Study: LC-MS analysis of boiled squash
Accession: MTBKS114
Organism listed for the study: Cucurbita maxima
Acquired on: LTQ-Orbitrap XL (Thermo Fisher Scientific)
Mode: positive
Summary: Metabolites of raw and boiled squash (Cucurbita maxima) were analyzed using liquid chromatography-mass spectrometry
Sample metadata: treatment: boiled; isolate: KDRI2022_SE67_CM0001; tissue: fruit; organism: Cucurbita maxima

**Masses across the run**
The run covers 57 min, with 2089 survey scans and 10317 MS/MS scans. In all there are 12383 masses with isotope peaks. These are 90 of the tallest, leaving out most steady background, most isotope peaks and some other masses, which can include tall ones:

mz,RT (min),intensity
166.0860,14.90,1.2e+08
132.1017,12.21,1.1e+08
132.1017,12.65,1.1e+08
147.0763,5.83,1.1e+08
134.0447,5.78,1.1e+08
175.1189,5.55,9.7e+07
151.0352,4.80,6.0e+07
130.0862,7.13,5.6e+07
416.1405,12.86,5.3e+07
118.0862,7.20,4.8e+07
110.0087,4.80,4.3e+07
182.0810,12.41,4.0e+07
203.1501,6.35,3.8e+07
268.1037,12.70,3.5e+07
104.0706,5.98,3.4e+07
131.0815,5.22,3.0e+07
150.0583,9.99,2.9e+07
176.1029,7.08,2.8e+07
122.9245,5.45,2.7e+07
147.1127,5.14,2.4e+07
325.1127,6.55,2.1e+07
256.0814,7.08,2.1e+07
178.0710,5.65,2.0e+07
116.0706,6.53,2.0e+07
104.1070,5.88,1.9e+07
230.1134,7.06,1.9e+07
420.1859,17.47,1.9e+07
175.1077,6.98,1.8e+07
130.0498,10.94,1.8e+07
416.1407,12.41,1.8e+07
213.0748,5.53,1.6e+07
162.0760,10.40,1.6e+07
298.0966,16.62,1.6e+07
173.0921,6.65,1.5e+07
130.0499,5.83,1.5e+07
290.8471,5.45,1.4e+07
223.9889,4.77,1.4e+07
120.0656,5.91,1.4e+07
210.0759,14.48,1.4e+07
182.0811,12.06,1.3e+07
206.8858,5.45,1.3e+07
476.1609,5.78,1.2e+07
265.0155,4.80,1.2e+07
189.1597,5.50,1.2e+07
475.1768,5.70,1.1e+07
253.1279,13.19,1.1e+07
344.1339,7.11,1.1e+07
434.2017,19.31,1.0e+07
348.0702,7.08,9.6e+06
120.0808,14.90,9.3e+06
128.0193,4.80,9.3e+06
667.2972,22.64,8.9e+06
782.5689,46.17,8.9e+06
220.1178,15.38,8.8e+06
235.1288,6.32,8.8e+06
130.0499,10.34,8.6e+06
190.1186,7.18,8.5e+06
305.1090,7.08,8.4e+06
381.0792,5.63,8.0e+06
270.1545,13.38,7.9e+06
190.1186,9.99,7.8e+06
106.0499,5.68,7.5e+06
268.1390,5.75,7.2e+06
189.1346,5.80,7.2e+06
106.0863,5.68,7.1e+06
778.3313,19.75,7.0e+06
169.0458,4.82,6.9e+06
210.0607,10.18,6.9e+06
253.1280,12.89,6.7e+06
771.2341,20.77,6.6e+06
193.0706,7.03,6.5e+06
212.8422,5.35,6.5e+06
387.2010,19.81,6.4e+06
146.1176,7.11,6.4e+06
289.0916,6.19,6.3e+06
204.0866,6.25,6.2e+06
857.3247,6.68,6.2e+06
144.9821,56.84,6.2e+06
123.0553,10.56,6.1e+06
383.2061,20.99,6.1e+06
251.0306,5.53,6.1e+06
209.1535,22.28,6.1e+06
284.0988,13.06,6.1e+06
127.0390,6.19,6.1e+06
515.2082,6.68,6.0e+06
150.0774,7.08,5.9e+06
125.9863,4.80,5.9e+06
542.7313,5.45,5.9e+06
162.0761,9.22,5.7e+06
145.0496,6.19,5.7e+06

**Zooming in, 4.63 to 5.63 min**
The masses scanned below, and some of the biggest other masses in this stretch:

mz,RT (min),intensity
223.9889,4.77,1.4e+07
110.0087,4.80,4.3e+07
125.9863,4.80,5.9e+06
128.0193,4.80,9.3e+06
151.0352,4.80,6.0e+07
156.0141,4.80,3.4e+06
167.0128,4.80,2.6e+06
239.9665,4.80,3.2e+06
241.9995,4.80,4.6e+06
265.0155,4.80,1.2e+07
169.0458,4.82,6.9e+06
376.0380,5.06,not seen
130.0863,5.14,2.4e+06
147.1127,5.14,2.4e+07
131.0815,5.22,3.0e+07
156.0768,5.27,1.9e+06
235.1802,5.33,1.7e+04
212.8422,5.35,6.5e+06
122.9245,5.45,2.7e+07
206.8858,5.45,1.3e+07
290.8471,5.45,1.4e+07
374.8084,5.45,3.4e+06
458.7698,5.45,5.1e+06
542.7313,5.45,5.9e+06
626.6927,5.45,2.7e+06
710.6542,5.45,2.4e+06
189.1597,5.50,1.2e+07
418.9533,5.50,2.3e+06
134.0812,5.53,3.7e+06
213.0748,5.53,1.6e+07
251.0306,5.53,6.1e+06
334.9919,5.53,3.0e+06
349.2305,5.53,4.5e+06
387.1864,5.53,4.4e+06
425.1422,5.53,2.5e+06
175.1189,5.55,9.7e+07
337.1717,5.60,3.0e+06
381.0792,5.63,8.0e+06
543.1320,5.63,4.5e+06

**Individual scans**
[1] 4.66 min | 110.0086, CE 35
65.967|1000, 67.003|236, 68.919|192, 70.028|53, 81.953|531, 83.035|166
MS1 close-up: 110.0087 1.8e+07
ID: Reads as inorganic or metal-containing ion. (p = 0.65)

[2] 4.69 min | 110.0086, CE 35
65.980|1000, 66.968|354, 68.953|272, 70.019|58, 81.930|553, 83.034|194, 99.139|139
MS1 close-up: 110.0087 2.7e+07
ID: Reads as inorganic or metal-containing ion. (p = 0.65)

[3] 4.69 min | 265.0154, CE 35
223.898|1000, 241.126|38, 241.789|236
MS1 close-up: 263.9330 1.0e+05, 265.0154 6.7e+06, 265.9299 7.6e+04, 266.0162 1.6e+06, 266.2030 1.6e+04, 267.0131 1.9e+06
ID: Reads as inorganic or metal-containing ion. (p = 0.65)

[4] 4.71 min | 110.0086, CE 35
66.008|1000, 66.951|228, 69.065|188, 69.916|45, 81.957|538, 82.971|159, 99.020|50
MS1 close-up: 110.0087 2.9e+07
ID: Reads as inorganic or metal-containing ion. A better scan would help confirm this. (p = 0.77)

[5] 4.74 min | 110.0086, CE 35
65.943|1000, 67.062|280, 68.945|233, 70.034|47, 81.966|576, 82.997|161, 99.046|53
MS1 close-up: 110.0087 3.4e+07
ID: Reads as inorganic or metal-containing ion. A better scan would help confirm this. (p = 0.77)

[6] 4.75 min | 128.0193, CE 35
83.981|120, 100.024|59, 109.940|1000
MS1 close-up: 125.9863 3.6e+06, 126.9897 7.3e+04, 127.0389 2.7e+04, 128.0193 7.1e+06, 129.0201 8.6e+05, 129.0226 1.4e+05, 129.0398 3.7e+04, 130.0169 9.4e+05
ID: Reads as inorganic or metal-containing ion. (p = 0.65)

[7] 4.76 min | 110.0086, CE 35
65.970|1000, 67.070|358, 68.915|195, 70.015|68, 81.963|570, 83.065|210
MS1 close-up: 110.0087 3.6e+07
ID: Reads as inorganic or metal-containing ion. A better scan would help confirm this. (p = 0.77)

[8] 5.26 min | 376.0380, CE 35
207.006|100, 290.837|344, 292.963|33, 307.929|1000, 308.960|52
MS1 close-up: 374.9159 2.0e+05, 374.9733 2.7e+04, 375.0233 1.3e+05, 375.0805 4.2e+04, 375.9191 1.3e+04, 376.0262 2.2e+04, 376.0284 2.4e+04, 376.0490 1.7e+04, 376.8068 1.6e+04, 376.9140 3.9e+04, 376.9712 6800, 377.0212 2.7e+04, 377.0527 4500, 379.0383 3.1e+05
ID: Reads as inorganic or metal-containing ion. (p = 0.65)

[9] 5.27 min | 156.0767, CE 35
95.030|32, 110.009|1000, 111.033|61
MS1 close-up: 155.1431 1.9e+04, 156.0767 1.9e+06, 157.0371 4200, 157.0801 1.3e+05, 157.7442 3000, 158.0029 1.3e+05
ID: Ion formula probably C6H10N3O2+. A better scan would help confirm this. Much of the strong signal is not assigned to this ion.

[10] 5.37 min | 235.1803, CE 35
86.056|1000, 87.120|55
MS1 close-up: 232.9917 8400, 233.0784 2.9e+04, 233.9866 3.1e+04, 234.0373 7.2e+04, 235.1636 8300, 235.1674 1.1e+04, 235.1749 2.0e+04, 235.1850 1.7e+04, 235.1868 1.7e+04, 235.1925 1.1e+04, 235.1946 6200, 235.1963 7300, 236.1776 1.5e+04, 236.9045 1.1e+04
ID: Ion formula probably C14H23N2O+. Much of the strong signal is not assigned to this ion.

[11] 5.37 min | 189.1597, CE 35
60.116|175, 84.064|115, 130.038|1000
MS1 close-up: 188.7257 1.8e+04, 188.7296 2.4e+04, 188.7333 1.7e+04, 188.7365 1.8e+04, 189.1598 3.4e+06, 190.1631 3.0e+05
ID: Ion formula probably C9H21N2O2+. A better scan would help confirm this. Much of the strong signal is not assigned to this ion.

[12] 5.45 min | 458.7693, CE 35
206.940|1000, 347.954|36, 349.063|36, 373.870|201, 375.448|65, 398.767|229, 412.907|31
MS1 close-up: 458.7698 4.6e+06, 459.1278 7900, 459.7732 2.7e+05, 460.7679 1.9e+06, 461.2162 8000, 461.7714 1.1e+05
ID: Reads as inorganic or metal-containing ion. (p = 0.65)

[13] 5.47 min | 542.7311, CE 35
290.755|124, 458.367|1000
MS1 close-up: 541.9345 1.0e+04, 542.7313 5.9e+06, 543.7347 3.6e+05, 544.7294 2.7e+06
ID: Reads as inorganic or metal-containing ion. A better scan would help confirm this. (p = 0.78)

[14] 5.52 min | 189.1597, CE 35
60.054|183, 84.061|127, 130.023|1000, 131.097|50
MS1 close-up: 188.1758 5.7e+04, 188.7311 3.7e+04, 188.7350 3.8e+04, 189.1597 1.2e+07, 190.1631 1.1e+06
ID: Ion formula probably C9H21N2O2+. A better scan would help confirm this. Much of the strong signal is not assigned to this ion.

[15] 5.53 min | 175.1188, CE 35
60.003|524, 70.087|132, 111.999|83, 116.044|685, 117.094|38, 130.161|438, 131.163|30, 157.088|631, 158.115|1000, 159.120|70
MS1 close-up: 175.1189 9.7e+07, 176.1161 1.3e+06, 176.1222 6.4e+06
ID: Ion formula probably C6H15N4O2+. A better scan would help confirm this. Much of the strong signal is not assigned to this ion.

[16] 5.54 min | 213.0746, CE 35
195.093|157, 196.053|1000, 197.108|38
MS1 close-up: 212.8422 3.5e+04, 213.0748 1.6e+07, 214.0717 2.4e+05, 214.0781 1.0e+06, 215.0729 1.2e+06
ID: Comes out with scan 15, and the two masses fit one molecule, C6H14N4O2, as [M+H]+ there and [M+K]+ here. The ion is then C6H14KN4O2+.

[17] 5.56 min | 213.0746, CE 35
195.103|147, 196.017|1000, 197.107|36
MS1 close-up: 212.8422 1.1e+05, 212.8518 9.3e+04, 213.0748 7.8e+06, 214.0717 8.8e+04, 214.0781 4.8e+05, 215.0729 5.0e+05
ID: Comes out with scan 15, and together they fit one molecule, C6H14N4O2, as [M+H]+ there and [M+K]+ here. So this ion is probably C6H14KN4O2+.

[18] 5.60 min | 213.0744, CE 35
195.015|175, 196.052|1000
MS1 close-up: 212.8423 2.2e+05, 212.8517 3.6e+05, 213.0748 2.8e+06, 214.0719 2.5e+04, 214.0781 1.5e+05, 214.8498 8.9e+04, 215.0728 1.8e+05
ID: Appears at about the same time as scan 15, and together they fit one molecule, C6H14N4O2, as [M+H]+ there and [M+K]+ here. The ion is then C6H14KN4O2+.

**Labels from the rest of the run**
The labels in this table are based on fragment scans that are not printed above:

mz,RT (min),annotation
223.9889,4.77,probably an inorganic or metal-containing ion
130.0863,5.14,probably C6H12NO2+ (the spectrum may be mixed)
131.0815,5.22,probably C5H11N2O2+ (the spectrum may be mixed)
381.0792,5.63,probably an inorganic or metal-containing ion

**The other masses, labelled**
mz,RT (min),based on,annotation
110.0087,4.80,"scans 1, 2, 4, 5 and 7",probably an inorganic or metal-containing ion
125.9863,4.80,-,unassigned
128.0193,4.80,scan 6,probably an inorganic or metal-containing ion
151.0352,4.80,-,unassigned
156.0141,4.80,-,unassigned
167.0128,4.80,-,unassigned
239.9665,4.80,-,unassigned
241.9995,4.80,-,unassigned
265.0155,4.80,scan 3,probably an inorganic or metal-containing ion
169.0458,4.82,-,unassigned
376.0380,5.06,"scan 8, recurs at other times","probably an inorganic or metal-containing ion (not in the survey scan, so doubtful) (perhaps background, or a peak's tail)"
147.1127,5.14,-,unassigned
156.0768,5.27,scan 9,tentatively C6H10N3O2+ (the spectrum may be mixed)
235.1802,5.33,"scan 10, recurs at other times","tentatively C14H23N2O+ (the spectrum may be mixed) (perhaps background, or a peak's tail)"
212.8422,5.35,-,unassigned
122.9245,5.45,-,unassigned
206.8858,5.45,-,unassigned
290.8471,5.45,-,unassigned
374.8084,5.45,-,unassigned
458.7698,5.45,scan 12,probably an inorganic or metal-containing ion
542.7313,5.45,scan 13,probably an inorganic or metal-containing ion
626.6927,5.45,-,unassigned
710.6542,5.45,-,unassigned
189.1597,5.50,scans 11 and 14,tentatively C9H21N2O2+ (the spectrum may be mixed)
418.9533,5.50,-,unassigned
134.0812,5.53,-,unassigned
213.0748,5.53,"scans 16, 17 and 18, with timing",probably [M+K]+ of the molecule that gives 175.1189 (tentatively C6H14N4O2)
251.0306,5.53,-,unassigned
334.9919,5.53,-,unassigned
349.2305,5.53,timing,probably [2M+H]+ of the molecule that gives 175.1189 (tentatively C6H14N4O2)
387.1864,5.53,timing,probably [2M+K]+ of the molecule that gives 175.1189 (tentatively C6H14N4O2)
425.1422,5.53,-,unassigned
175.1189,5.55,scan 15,"tentatively C6H15N4O2+ (the spectrum may be mixed), which with 213.0748, 349.2305 and 387.1864 fits [M+H]+ of C6H14N4O2"
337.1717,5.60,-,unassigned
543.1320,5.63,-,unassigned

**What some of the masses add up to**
- At 5.55 min, 4 masses probably come from one molecule, C6H14N4O2: 175.1189 [M+H]+, 213.0748 [M+K]+, 349.2305 [2M+H]+ and 387.1864 [2M+K]+.